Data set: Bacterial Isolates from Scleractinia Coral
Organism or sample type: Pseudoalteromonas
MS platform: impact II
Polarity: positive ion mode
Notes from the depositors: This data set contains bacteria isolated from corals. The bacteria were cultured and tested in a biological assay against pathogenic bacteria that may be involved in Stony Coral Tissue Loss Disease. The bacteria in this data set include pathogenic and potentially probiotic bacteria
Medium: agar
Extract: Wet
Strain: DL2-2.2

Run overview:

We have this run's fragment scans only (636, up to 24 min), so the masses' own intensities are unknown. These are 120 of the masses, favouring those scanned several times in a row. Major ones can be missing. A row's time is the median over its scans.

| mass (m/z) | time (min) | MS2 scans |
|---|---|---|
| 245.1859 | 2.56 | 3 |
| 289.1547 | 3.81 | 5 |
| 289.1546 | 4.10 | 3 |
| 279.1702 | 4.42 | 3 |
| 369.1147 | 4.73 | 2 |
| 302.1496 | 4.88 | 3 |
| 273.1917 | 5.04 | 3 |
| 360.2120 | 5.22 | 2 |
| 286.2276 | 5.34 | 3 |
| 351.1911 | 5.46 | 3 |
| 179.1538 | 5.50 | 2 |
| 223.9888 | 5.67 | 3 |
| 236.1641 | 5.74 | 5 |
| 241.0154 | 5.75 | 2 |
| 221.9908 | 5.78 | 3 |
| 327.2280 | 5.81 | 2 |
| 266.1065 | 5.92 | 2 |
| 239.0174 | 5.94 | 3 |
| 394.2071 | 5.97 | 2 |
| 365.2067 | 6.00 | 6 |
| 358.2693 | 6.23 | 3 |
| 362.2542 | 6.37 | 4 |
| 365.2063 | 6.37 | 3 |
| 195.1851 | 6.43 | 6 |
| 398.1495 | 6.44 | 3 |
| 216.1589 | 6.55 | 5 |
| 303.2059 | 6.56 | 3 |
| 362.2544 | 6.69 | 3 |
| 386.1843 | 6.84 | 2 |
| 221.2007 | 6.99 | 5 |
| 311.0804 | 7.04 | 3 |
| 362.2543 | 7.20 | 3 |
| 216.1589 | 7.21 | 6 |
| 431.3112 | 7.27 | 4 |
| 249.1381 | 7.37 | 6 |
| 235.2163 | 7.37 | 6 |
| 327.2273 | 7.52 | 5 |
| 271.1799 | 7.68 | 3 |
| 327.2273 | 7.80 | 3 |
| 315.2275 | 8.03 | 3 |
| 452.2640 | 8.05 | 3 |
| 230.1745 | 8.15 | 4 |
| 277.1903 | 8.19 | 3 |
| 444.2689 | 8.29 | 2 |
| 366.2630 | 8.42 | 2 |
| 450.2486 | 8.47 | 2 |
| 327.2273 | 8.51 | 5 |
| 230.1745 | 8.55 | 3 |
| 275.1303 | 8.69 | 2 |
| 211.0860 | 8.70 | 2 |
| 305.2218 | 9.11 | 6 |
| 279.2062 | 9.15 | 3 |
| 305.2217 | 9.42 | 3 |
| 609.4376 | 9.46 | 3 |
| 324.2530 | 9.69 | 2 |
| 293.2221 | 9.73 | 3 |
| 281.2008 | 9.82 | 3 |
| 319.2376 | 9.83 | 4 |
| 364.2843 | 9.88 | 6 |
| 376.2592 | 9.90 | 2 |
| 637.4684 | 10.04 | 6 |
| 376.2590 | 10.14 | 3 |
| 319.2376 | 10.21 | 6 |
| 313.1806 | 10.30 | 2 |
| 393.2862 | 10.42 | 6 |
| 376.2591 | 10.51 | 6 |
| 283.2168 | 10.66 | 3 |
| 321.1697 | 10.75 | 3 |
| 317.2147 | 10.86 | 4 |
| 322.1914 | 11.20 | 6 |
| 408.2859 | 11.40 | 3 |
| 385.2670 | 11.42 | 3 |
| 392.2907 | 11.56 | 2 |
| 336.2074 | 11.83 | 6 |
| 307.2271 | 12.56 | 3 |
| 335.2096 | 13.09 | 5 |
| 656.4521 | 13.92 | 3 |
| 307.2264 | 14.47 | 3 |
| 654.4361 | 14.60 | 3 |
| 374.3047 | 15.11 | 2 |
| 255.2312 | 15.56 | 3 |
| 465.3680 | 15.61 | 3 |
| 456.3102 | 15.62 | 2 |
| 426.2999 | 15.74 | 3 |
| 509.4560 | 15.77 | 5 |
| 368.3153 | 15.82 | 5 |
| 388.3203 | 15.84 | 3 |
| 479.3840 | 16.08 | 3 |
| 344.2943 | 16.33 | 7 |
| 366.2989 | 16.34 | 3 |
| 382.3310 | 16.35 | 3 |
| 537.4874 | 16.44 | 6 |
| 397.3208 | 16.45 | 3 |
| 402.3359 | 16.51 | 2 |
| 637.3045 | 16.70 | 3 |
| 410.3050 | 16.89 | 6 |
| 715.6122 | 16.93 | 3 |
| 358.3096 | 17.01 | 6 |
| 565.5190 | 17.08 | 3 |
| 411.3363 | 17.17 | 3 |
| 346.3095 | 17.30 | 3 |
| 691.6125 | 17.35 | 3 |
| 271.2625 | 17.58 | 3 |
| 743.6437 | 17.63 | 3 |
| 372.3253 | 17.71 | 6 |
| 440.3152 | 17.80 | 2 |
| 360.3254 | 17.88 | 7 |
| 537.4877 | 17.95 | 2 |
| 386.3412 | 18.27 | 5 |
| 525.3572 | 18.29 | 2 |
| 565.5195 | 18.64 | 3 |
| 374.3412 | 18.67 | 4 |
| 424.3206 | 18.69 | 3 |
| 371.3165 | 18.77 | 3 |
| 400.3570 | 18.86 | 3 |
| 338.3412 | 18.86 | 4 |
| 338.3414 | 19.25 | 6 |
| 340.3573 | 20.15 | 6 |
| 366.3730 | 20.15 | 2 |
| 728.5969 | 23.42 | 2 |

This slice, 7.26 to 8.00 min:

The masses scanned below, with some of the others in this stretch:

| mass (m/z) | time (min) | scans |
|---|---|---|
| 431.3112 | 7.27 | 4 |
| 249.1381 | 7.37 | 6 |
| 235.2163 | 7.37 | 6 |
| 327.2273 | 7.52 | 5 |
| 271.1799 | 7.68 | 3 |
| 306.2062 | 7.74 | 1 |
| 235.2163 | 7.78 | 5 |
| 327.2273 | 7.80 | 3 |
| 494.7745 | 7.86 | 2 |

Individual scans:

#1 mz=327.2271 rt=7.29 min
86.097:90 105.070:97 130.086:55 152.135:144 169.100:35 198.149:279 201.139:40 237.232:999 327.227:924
Tentative formulas, best first: C17H31N2O4+ 0.87. Assuming C17H31N2O4+: assigned ions: 237.232 C15H29N2+, 198.149 C11H20NO2+, 130.086 C6H12NO2+, 105.070 C8H9+, 86.097 C5H12N+.

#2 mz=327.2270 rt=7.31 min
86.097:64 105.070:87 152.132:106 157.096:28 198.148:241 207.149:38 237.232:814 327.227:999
Tentative formulas, best first: C17H31N2O4+ 0.90. Assuming C17H31N2O4+: assigned ions: 237.232 C15H29N2+, 207.149 C12H19N2O+, 198.148 C11H20NO2+, 105.070 C8H9+, 86.097 C5H12N+.

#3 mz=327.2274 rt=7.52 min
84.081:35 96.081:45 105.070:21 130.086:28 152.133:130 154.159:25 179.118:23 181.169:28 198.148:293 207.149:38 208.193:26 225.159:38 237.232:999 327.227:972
The ion is best explained as C17H31N2O4+.
Peaks: 96.081 C6H10N+ | 198.148 C11H20NO2+ loss of C6H11NO2 | 237.232 C15H29N2+ loss of C2H2O4 | 327.227 C17H31N2O4+ precursor

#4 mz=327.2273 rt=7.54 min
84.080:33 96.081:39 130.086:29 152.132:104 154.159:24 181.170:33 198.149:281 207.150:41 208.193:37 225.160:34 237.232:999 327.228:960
Tentative formulas, best first: C17H31N2O4+ 0.88. Assuming C17H31N2O4+: fragment formulas: 237.232 C15H29N2+, 207.150 C12H19N2O+, 198.149 C11H20NO2+.

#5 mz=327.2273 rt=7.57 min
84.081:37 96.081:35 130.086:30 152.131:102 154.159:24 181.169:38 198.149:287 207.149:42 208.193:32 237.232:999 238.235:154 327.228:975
Tentative formulas, best first: C17H31N2O4+ 0.85. Assuming C17H31N2O4+: assigned product ions: 237.232 C15H29N2+, 207.149 C12H19N2O+, 198.149 C11H20NO2+.

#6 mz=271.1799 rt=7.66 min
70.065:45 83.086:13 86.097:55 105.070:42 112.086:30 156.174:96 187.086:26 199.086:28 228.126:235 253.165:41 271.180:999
The ion is C17H23N2O+. Confidence 0.91.
Peaks: 70.065 C4H8N+ | 83.086 C6H11+ loss of C11H12N2O | 86.097 C5H12N+ loss of C12H11NO | 105.070 C8H9+ loss of C9H14N2O | 187.086 C11H11N2O+ loss of C6H12 | 199.086 C12H11N2O+ loss of C5H12 | 228.126 C14H16N2O+• | 271.180 C17H23N2O+ precursor

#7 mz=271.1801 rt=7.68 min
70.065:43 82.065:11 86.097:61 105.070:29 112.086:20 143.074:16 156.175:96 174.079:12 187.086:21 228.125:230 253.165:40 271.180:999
The ion is C17H23N2O+. Confidence 0.91.
Peaks: 70.065 C4H8N+ | 82.065 C5H8N+ loss of C12H15NO | 86.097 C5H12N+ loss of C12H11NO | 105.070 C8H9+ loss of C9H14N2O | 187.086 C11H11N2O+ loss of C6H12 | 228.125 C14H16N2O+• | 271.180 C17H23N2O+ precursor

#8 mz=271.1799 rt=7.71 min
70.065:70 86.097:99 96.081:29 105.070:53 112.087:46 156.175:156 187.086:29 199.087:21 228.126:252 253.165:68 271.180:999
The ion is C17H23N2O+. Confidence 0.91.
Peaks: 70.065 C4H8N+ | 86.097 C5H12N+ loss of C12H11NO | 96.081 C6H10N+ loss of C11H13NO | 105.070 C8H9+ loss of C9H14N2O | 187.086 C11H11N2O+ loss of C6H12 | 199.087 C12H11N2O+ loss of C5H12 | 228.126 C14H16N2O+• | 271.180 C17H23N2O+ precursor

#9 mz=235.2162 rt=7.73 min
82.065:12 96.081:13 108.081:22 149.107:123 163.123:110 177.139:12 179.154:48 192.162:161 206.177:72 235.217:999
Ion C15H27N2+, likely [M+H]+ of C15H26N2; structure open. Confidence 0.97.
Peaks: 82.065 C5H8N+ loss of C10H19N | 96.081 C6H10N+ loss of C9H17N | 108.081 C7H10N+ loss of C8H17N | 149.107 C9H13N2+ loss of C6H14 | 163.123 C10H15N2+ loss of C5H12 | 177.139 C11H17N2+ loss of C4H10 | 179.154 C11H19N2+ loss of C4H8 | 192.162 C12H20N2+• | 206.177 C13H22N2+• | 235.217 C15H27N2+ precursor

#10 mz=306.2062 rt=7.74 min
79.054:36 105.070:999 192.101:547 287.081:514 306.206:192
Ion C18H28NO3+, likely [M+H]+ of C18H27NO3; structure open. Confidence 0.85. Class: Carboxylic acids and derivatives.
Peaks: 105.070 C8H9+ | 192.101 C11H14NO2+ loss of C7H14O | 306.206 C18H28NO3+ precursor

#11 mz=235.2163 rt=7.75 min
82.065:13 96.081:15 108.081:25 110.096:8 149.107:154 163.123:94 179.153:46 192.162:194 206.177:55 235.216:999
Ion C15H27N2+, likely [M+H]+ of C15H26N2; structure open. Confidence 0.97.
Peaks: 82.065 C5H8N+ loss of C10H19N | 96.081 C6H10N+ loss of C9H17N | 108.081 C7H10N+ loss of C8H17N | 110.096 C7H12N+ loss of C8H15N | 149.107 C9H13N2+ loss of C6H14 | 163.123 C10H15N2+ loss of C5H12 | 179.153 C11H19N2+ loss of C4H8 | 192.162 C12H20N2+• | 206.177 C13H22N2+• | 235.216 C15H27N2+ precursor

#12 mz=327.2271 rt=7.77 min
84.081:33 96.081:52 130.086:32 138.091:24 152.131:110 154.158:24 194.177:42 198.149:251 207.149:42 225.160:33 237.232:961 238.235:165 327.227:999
Tentative formulas, best first: C17H31N2O4+ 0.87. Assuming C17H31N2O4+: assigned product ions: 237.232 C15H29N2+, 207.149 C12H19N2O+, 198.149 C11H20NO2+, 96.081 C6H10N+.

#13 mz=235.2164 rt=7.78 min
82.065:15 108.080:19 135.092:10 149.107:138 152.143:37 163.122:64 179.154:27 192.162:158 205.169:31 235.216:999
Ion C15H27N2+, likely [M+H]+ of C15H26N2; structure open. Confidence 0.97.
Peaks: 82.065 C5H8N+ loss of C10H19N | 108.080 C7H10N+ loss of C8H17N | 135.092 C8H11N2+ loss of C7H16 | 149.107 C9H13N2+ loss of C6H14 | 152.143 C10H18N+ loss of C5H9N | 163.122 C10H15N2+ loss of C5H12 | 179.154 C11H19N2+ loss of C4H8 | 192.162 C12H20N2+• | 205.169 C13H21N2+ loss of C2H6 | 235.216 C15H27N2+ precursor

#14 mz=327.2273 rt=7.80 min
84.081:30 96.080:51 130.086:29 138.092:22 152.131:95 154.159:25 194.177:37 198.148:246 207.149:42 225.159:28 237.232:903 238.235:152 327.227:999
Tentative formulas, best first: C17H31N2O4+ 0.89. Assuming C17H31N2O4+: peaks explained: 237.232 C15H29N2+, 207.149 C12H19N2O+, 198.148 C11H20NO2+, 96.080 C6H10N+.

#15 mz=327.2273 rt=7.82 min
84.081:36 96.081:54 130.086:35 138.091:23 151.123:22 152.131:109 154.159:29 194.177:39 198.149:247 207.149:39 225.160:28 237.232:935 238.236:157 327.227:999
Tentative formulas, best first: C17H31N2O4+ 0.68. Assuming C17H31N2O4+: peaks explained: 237.232 C15H29N2+, 207.149 C12H19N2O+, 198.149 C11H20NO2+, 96.081 C6H10N+.

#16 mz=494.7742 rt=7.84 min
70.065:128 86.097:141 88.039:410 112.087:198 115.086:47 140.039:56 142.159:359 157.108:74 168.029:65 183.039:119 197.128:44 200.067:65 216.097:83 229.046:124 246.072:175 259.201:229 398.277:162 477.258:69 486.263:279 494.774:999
By mass alone: 157.108 C6H13N4O+, 142.159 C9H20N+, 115.086 C5H11N2O+, 112.087 C5H10N3+, 88.039 C3H6NO2+, 86.097 C5H12N+, 70.065 C4H8N+. Commonly read as 86.097 (leucine or isoleucine immonium), 70.065 (proline immonium), though other structures fit.

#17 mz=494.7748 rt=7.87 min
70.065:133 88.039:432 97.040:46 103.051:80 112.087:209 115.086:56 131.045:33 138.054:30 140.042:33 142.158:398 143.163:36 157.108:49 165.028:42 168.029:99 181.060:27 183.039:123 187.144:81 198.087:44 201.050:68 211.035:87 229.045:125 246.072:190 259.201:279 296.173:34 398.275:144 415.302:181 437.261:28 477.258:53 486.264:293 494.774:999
By mass alone: 157.108 C6H13N4O+, 142.158 C9H20N+, 115.086 C5H11N2O+, 112.087 C5H10N3+, 103.051 C3H7N2O2+, 97.040 C4H5N2O+, 88.039 C3H6NO2+, 70.065 C4H8N+. Commonly read as 70.065 (proline immonium), though other structures fit.

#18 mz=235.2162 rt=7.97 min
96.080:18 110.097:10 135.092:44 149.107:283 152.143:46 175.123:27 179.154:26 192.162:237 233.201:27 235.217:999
Ion C15H27N2+, likely [M+H]+ of C15H26N2; structure open. Confidence 0.81.
Peaks: 96.080 C6H10N+ loss of C9H17N | 135.092 C8H11N2+ loss of C7H16 | 149.107 C9H13N2+ loss of C6H14 | 152.143 C10H18N+ loss of C5H9N | 179.154 C11H19N2+ loss of C4H8 | 192.162 C12H20N2+• | 235.217 C15H27N2+ precursor

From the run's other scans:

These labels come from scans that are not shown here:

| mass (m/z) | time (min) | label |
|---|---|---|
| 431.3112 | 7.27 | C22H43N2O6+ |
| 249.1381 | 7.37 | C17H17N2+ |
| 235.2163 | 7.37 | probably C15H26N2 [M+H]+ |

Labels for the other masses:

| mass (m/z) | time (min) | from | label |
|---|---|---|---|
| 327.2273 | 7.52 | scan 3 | C17H31N2O4+ |
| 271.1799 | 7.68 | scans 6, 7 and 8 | C17H23N2O+ |
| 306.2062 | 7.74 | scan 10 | probably C18H27NO3 [M+H]+ |
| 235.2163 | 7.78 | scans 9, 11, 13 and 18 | probably C15H26N2 [M+H]+ |
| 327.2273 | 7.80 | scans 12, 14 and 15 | unknown |
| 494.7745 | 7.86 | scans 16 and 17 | unknown |